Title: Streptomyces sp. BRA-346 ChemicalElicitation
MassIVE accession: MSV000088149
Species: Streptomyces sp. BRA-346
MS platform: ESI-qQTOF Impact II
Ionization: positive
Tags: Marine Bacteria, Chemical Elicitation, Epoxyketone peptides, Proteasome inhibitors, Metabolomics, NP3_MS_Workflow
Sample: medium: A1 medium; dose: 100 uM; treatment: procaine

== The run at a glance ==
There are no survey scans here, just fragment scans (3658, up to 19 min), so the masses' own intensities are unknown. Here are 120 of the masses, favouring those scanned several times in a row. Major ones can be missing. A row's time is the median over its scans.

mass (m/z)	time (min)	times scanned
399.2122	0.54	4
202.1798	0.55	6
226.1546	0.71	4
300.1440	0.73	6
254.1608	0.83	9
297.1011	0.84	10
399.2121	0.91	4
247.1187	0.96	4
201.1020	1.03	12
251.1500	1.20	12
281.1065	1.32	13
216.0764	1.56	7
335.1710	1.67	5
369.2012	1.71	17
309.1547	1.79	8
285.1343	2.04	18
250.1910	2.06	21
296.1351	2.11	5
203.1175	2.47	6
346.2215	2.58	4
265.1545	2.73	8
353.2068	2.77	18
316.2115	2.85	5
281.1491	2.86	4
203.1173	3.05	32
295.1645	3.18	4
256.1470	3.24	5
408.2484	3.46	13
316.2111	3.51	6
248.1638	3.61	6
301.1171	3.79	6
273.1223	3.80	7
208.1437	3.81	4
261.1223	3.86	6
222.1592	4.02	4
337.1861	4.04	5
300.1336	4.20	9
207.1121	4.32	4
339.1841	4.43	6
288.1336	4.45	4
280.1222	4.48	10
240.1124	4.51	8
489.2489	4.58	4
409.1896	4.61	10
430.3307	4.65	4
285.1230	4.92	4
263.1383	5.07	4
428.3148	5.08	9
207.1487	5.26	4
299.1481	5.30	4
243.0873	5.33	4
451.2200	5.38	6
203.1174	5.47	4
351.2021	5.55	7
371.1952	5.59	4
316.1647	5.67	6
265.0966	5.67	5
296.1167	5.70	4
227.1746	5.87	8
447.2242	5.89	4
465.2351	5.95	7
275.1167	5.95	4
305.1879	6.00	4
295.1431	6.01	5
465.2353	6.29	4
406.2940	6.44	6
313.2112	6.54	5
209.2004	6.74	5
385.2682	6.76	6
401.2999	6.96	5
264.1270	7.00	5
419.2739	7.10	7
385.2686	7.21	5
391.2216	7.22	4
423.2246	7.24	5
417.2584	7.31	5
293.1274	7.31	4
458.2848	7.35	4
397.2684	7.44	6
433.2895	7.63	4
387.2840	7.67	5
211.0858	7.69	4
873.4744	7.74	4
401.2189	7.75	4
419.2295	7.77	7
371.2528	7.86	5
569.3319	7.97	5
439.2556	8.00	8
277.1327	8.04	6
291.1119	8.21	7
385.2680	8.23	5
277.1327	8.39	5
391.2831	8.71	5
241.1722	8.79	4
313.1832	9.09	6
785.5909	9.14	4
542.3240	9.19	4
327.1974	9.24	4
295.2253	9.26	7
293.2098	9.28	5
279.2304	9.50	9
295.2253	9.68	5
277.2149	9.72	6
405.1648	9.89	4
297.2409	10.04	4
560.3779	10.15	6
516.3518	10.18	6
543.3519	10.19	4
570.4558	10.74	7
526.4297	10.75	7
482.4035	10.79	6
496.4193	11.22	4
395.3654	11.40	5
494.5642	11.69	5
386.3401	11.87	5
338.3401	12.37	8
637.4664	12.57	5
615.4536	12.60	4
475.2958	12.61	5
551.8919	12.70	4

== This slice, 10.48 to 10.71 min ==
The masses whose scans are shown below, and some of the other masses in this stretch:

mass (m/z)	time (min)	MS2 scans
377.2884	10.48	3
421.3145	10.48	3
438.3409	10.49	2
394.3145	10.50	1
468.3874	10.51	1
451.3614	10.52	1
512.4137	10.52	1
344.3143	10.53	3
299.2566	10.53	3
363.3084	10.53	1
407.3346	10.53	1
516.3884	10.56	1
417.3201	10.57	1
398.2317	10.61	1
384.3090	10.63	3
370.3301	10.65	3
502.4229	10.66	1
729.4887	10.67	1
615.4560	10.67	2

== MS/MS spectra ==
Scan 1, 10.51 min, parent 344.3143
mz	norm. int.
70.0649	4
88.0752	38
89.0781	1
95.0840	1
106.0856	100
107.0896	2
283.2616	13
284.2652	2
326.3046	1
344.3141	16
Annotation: Likely N,N-bis(2-hydroxyethyl)hexadecanamide, CCCCCCCCCCCCCCCC(=O)N(CCO)CCO or a close isomer (C20H41NO3, [M+H]+). Class: Fatty Acyls.
Fragment ions: 88.0752 C4H10NO+; 106.0856 C4H12NO2+; 283.2616 C18H35O2+; 344.3141 precursor

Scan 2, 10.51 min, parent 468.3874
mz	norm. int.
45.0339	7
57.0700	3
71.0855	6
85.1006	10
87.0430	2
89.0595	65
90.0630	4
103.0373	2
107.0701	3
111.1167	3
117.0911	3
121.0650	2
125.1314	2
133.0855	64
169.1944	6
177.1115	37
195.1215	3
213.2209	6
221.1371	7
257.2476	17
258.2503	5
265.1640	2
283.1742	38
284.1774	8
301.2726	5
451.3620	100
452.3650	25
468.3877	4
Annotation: Tentatively Hexaethylene glycol monododecyl ether, CCCCCCCCCCCCOCCOCCOCCOCCOCCOCCO or a related isomer (C24H50O7, [M+NH4]+). Class: Organooxygen compounds.
Fragment ions: 45.0339 C2H5O+; 71.0855 C5H11+; 85.1006 C6H13+; 169.1944 C12H25+; 213.2209 C14H29O+; 257.2476 C16H33O2+; 283.1742 C12H27O7+; 451.3620 C24H51O7+; 468.3877 precursor

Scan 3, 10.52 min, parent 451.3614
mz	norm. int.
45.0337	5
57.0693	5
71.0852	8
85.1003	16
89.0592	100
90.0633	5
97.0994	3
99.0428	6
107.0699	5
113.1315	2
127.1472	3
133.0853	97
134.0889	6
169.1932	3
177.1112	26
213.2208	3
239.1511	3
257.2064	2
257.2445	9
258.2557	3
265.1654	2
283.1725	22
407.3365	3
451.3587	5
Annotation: Elutes with scan 2, and the two masses fit one molecule, C24H50O7, as [M+NH4]+ there and [M+H]+ here. The ion is then C24H51O7+.
Fragment ions: 45.0337 C2H5O+; 57.0693 C4H9+; 71.0852 C5H11+; 85.1003 C6H13+; 99.0428 C5H7O2+; 107.0699 C4H11O3+; 283.1725 C12H27O7+; 451.3587 precursor

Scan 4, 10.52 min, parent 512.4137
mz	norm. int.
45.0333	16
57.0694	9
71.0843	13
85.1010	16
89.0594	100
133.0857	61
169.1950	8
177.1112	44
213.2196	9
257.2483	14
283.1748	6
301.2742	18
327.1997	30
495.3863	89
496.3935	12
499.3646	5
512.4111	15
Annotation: Tentatively Dodecylheptaglycol, CCCCCCCCCCCCOCCOCCOCCOCCOCCOCCOCCO or a related isomer (C26H54O8, [M+NH4]+). Class: Organooxygen compounds.
Fragment ions: 45.0333 C2H5O+; 57.0694 C4H9+; 71.0843 C5H11+; 85.1010 C6H13+; 89.0594 C4H9O2+; 133.0857 C6H13O3+; 169.1950 C12H25+; 177.1112 C8H17O4+; 213.2196 C14H29O+; 257.2483 C16H33O2+; 283.1748 C12H27O7+; 327.1997 C14H31O8+; 495.3863 C26H55O8+; 512.4111 precursor

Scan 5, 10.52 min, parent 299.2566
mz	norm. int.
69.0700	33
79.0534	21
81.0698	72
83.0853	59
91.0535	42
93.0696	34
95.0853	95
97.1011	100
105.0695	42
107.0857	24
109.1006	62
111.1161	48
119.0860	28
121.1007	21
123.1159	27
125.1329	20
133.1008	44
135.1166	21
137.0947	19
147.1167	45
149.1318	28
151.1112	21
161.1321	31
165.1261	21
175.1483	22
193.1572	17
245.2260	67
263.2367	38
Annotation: Ion C18H35O3+, likely [M+H]+ of C18H34O3; structure open.
Chance of each structure for C18H34O3 [M+H]+: FA 18:1+1O, CCCCCCCCC1OC1CCCCCCCC(=O)O, p=0.30; 10-Oxooctadecanoic acid, CCCCCCCCC(=O)CCCCCCCCC(=O)O, p=0.05; 12-Oxooctadecanoic acid, CCCCCCC(=O)CCCCCCCCCCC(=O)O, p=0.04; not listed, p=0.61
Fragment ions: 69.0700 C5H9+; 79.0534 C6H7+; 81.0698 C6H9+; 83.0853 C6H11+; 91.0535 C7H7+; 93.0696 C7H9+; 95.0853 C7H11+; 97.1011 C7H13+; 105.0695 C8H9+; 107.0857 C8H11+; 109.1006 C8H13+; 111.1161 C8H15+; 119.0860 C9H11+; 121.1007 C9H13+; 123.1159 C9H15+; 125.1329 C9H17+; 133.1008 C10H13+; 135.1166 C10H15+; 137.0947 C9H13O+; 147.1167 C11H15+; 149.1318 C11H17+; 151.1112 C10H15O+; 161.1321 C12H17+; 245.2260 C18H29+; 263.2367 C18H31O+

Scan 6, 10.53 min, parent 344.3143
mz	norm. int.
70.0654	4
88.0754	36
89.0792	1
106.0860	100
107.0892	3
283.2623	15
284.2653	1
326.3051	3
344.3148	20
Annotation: Likely N,N-bis(2-hydroxyethyl)hexadecanamide, CCCCCCCCCCCCCCCC(=O)N(CCO)CCO or a close isomer (C20H41NO3, [M+H]+). Class: Fatty Acyls.
Fragment ions: 88.0754 C4H10NO+; 106.0860 C4H12NO2+; 283.2623 C18H35O2+; 344.3148 precursor

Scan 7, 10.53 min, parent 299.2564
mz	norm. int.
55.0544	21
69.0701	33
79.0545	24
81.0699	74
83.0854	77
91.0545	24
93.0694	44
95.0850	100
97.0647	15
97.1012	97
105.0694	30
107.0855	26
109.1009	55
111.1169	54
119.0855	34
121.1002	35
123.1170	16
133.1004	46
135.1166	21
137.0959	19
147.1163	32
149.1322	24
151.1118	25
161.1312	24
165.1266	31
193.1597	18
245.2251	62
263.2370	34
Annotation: Ion C18H35O3+, likely [M+H]+ of C18H34O3; structure open.
Chance of each structure for C18H34O3 [M+H]+: FA 18:1+1O, CCCCCCCCC1OC1CCCCCCCC(=O)O, p=0.30; 10-Oxooctadecanoic acid, CCCCCCCCC(=O)CCCCCCCCC(=O)O, p=0.05; 12-Oxooctadecanoic acid, CCCCCCC(=O)CCCCCCCCCCC(=O)O, p=0.04; not listed, p=0.61
Fragment ions: 55.0544 C4H7+; 69.0701 C5H9+; 79.0545 C6H7+; 81.0699 C6H9+; 83.0854 C6H11+; 91.0545 C7H7+; 93.0694 C7H9+; 95.0850 C7H11+; 97.0647 C6H9O+; 97.1012 C7H13+; 105.0694 C8H9+; 107.0855 C8H11+; 109.1009 C8H13+; 111.1169 C8H15+; 119.0855 C9H11+; 121.1002 C9H13+; 123.1170 C9H15+; 133.1004 C10H13+; 135.1166 C10H15+; 137.0959 C9H13O+; 147.1163 C11H15+; 149.1322 C11H17+; 151.1118 C10H15O+; 161.1312 C12H17+; 245.2251 C18H29+; 263.2370 C18H31O+

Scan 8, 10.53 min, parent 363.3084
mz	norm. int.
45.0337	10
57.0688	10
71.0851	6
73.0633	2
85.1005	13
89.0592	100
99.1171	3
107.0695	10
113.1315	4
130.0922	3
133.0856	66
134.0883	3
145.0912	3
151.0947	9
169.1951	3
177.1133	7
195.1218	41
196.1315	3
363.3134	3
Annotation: Likely 3,6,9,12-Tetraoxatetracosan-1-ol, CCCCCCCCCCCCOCCOCCOCCOCCO or a close isomer (C20H42O5, [M+H]+). Class: Organooxygen compounds.
Fragment ions: 45.0337 C2H5O+; 57.0688 C4H9+; 71.0851 C5H11+; 85.1005 C6H13+; 107.0695 C4H11O3+; 195.1218 C8H19O5+; 363.3134 precursor

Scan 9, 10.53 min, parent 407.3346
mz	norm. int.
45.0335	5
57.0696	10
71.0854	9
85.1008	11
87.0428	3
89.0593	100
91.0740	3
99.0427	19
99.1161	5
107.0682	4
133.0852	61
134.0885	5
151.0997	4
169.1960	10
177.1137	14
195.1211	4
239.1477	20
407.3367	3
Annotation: Laureth-5, C22H46O6, [M+H]+, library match (level 2). SMILES C(COCCOCCOCCO)OCCOCCCCCCCCCCCC Chain, branch and double-bond positions are not determined. Belongs to Organic oxygen compounds > Organooxygen compounds.
Fragment ions: 45.0335 C2H5O+; 57.0696 C4H9+; 71.0854 C5H11+; 85.1008 C6H13+; 99.1161 C7H15+; 195.1211 C8H19O5+; 239.1477 C10H23O6+; 407.3367 precursor

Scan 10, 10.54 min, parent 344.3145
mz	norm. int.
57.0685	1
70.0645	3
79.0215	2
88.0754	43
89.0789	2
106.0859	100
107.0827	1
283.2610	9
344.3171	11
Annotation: Likely N,N-bis(2-hydroxyethyl)hexadecanamide, CCCCCCCCCCCCCCCC(=O)N(CCO)CCO or a close isomer (C20H41NO3, [M+H]+). Class: Fatty Acyls.
Fragment ions: 88.0754 C4H10NO+; 106.0859 C4H12NO2+; 283.2610 C18H35O2+; 344.3171 precursor

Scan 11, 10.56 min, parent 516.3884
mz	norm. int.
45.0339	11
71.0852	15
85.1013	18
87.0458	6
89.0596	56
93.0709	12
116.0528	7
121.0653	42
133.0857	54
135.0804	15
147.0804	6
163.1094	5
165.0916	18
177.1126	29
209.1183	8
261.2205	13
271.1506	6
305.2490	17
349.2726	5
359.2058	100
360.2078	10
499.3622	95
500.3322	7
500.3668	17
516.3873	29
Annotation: Ion C28H54NO7+, likely [M+NH4]+ of C28H50O7; structure open.
Chance of each structure for C28H50O7 [M+NH4]+: CCCCCCCCCCc1ccc(OCCOCCOCCOCCOCCOCCO)cc1, p=0.20; not listed, p=0.80
Fragment ions: 45.0339 C2H5O+; 71.0852 C5H11+; 85.1013 C6H13+; 121.0653 C8H9O+; 135.0804 C9H11O+; 147.0804 C10H11O+; 165.0916 C10H13O2+; 261.2205 C18H29O+; 359.2058 C18H31O7+; 499.3622 C28H51O7+; 516.3873 precursor

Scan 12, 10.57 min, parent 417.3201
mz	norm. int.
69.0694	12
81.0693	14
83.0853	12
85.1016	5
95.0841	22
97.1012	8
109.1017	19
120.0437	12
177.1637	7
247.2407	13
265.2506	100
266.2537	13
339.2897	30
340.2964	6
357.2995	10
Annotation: Ion C23H45O6+, likely [M+H]+ of C23H44O6; structure open.
Fragment ions: 69.0694 C5H9+; 81.0693 C6H9+; 83.0853 C6H11+; 85.1016 C6H13+; 95.0841 C7H11+; 97.1012 C7H13+; 109.1017 C8H13+; 177.1637 C13H21+; 265.2506 C18H33O+; 339.2897 C21H39O3+; 357.2995 C21H41O4+

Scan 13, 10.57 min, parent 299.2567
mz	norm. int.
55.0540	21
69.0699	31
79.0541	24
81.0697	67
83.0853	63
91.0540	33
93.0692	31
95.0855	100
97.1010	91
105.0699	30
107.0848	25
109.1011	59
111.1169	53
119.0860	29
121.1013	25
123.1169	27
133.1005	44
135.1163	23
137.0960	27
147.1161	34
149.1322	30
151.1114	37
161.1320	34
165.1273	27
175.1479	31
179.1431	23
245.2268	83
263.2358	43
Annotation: The ion is C18H35O3+.
Fragment ions: 55.0540 C4H7+; 69.0699 C5H9+; 79.0541 C6H7+; 81.0697 C6H9+; 83.0853 C6H11+; 91.0540 C7H7+; 93.0692 C7H9+; 95.0855 C7H11+; 97.1010 C7H13+; 105.0699 C8H9+; 107.0848 C8H11+; 109.1011 C8H13+; 111.1169 C8H15+; 119.0860 C9H11+; 121.1013 C9H13+; 123.1169 C9H15+; 133.1005 C10H13+; 135.1163 C10H15+; 137.0960 C9H13O+; 147.1161 C11H15+; 149.1322 C11H17+; 151.1114 C10H15O+; 161.1320 C12H17+; 245.2268 C18H29+; 263.2358 C18H31O+

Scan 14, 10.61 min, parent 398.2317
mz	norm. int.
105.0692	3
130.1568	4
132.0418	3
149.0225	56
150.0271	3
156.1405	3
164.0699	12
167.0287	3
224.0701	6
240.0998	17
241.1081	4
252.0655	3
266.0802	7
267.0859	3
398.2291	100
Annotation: [M+H]+ of C24H31NO4. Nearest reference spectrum Diethylamino hydroxybenzoyl hexyl benzoate, O(CCCCCC)C(=O)c1ccccc1C(=O)c1ccc(N(CC)CC)cc1O; the fit is partial, so an isomer is as likely. Class: Benzenoids / Benzene and substituted derivatives.
Fragment ions: 149.0225 C8H5O3+; 164.0699 C9H10NO2+; 224.0701 C14H10NO2+; 240.0998 C15H14NO2+; 398.2291 precursor

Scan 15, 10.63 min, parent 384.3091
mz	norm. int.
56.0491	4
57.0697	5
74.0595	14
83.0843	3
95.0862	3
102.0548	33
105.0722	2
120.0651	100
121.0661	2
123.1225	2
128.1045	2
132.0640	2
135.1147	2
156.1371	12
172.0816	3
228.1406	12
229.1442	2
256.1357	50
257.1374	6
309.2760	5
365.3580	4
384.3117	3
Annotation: The ion is C22H42NO4+. Class: Carboxylic acids and derivatives.
Fragment ions: 57.0697 C4H9+; 74.0595 C3H8NO+; 102.0548 C4H8NO2+; 120.0651 C4H10NO3+; 156.1371 C9H18NO+; 309.2760 C20H37O2+; 384.3117 precursor

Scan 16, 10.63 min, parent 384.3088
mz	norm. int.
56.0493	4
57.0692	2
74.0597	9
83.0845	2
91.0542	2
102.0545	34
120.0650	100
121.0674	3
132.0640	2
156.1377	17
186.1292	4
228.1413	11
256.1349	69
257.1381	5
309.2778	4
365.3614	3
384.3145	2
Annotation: Small ions: 120.0650 C4H10NO3+, 102.0545 C4H8NO2+, 74.0597 C3H8NO+.

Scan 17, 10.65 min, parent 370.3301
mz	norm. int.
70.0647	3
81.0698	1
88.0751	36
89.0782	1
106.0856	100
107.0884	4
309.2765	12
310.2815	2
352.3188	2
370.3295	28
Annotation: Tentative: FA 18:1 amide of diethanolamine (C22H43NO3, [M+H]+). Double-bond position and branching are not determined. (N-acyl amide).
Fragment ions: 70.0647 C4H8N+; 88.0751 C4H10NO+; 106.0856 C4H12NO2+; 309.2765 C20H37O2+; 352.3188 C22H42NO2+; 370.3295 precursor

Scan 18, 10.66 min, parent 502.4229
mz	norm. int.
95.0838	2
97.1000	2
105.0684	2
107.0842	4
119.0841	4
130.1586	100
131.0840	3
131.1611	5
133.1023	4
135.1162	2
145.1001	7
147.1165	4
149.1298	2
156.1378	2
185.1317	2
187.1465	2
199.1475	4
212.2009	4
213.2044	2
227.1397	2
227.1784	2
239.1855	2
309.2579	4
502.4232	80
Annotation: Formula candidates: C32H56NO3+ 0.77. If C32H56NO3+: assigned ions: 212.2009 C13H26NO+, 147.1165 C11H15+, 145.1001 C11H13+, 119.0841 C9H11+.

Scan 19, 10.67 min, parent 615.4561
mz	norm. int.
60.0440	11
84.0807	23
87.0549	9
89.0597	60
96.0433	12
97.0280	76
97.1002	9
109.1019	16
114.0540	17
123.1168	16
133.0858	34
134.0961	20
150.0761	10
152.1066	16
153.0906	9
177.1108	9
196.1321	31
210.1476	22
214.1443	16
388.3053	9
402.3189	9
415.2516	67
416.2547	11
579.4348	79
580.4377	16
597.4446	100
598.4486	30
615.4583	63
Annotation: Best ion formula, uncertain: C33H63N2O8+.
Fragment ions: 60.0440 C2H6NO+; 84.0807 C5H10N+; 87.0549 C3H7N2O+; 96.0433 C5H6NO+; 97.0280 C5H5O2+; 97.1002 C7H13+; 109.1019 C8H13+; 114.0540 C5H8NO2+; 123.1168 C9H15+; 134.0961 C9H12N+; 150.0761 C5H12NO4+; 152.1066 C9H14NO+; 153.0906 C9H13O2+; 196.1321 C11H18NO2+; 210.1476 C12H20NO2+; 214.1443 C11H20NO3+; 388.3053 C21H42NO5+; 402.3189 C22H44NO5+; 579.4348 C33H59N2O6+; 597.4446 C33H61N2O7+; 615.4583 precursor

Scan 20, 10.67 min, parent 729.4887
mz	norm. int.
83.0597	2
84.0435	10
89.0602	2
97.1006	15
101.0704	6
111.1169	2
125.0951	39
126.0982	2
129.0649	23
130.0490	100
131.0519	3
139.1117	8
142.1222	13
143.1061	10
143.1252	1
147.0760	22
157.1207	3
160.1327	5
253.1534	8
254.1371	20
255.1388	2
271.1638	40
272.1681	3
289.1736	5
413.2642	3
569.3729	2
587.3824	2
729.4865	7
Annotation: Small ions: 130.0490 C5H8NO3+, 129.0649 C5H9N2O2+, 101.0704 C4H9N2O+, 97.1006 C7H13+.

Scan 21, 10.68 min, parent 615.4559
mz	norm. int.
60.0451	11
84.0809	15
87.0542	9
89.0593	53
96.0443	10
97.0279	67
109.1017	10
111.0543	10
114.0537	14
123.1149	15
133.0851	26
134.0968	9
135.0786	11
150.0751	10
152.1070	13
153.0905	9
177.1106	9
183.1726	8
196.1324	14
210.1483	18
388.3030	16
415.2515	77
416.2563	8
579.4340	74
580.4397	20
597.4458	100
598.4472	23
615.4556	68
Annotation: Best ion formula, uncertain: C33H63N2O8+.
Fragment ions: 60.0451 C2H6NO+; 84.0809 C5H10N+; 87.0542 C3H7N2O+; 96.0443 C5H6NO+; 97.0279 C5H5O2+; 109.1017 C8H13+; 111.0543 C5H7N2O+; 114.0537 C5H8NO2+; 134.0968 C9H12N+; 150.0751 C5H12NO4+; 152.1070 C9H14NO+; 153.0905 C9H13O2+; 183.1726 C12H23O+; 196.1324 C11H18NO2+; 210.1483 C12H20NO2+; 388.3030 C21H42NO5+; 579.4340 C33H59N2O6+; 597.4458 C33H61N2O7+; 615.4556 precursor

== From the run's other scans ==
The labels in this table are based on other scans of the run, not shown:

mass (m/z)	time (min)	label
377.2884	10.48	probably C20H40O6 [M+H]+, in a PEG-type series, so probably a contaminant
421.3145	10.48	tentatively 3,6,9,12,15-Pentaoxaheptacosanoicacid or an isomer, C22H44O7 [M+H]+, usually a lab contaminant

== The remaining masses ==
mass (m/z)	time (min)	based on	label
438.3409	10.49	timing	probably [M+NH4]+ of the molecule that gives 421.3145 (tentatively 3,6,9,12,15-Pentaoxaheptacosanoicacid or an isomer), usually a lab contaminant
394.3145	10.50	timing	probably [M+NH4]+ of the molecule that gives 377.2884 (C20H40O6), in a PEG-type series, so probably a contaminant
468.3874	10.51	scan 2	tentatively Hexaethylene glycol monododecyl ether or an isomer, C24H50O7 [M+NH4]+, usually a lab contaminant
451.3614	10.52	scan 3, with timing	probably [M+H]+ of the molecule that gives 468.3874 (tentatively Hexaethylene glycol monododecyl ether or an isomer), usually a lab contaminant
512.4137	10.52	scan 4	tentatively Dodecylheptaglycol or an isomer, C26H54O8 [M+NH4]+, usually a lab contaminant
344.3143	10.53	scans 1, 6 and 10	likely N,N-bis(2-hydroxyethyl)hexadecanamide or an isomer, C20H41NO3 [M+H]+, usually a lab contaminant
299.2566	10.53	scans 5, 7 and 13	probably C18H34O3 [M+H]+
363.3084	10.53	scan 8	likely 3,6,9,12-Tetraoxatetracosan-1-ol or an isomer, C20H42O5 [M+H]+, usually a lab contaminant
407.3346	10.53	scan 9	putatively Laureth-5 or an isomer, C22H46O6 [M+H]+, usually a lab contaminant
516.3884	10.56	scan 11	probably C28H50O7 [M+NH4]+
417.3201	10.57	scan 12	probably C23H44O6 [M+H]+
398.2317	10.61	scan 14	tentatively Diethylamino hydroxybenzoyl hexyl benzoate or an isomer, C24H31NO4 [M+H]+
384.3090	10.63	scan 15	C22H42NO4+
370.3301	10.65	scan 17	tentatively FA 18:1 amide of diethanolamine or an isomer, C22H43NO3 [M+H]+, usually a lab contaminant
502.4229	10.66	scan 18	unknown
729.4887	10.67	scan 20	unknown
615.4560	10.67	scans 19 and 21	tentatively C33H63N2O8+

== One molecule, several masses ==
- At 10.48 min, 2 masses probably come from one molecule, C20H40O6, in a PEG-type series, so probably a contaminant: 377.2884 [M+H]+ and 394.3145 [M+NH4]+.
- At 10.48 min, 2 masses probably come from one molecule, tentatively 3,6,9,12,15-Pentaoxaheptacosanoicacid or an isomer (C22H44O7), usually a lab contaminant: 421.3145 [M+H]+ and 438.3409 [M+NH4]+.
- At 10.51 min, 2 masses probably come from one molecule, tentatively Hexaethylene glycol monododecyl ether or an isomer (C24H50O7), usually a lab contaminant: 468.3874 [M+NH4]+ and 451.3614 [M+H]+.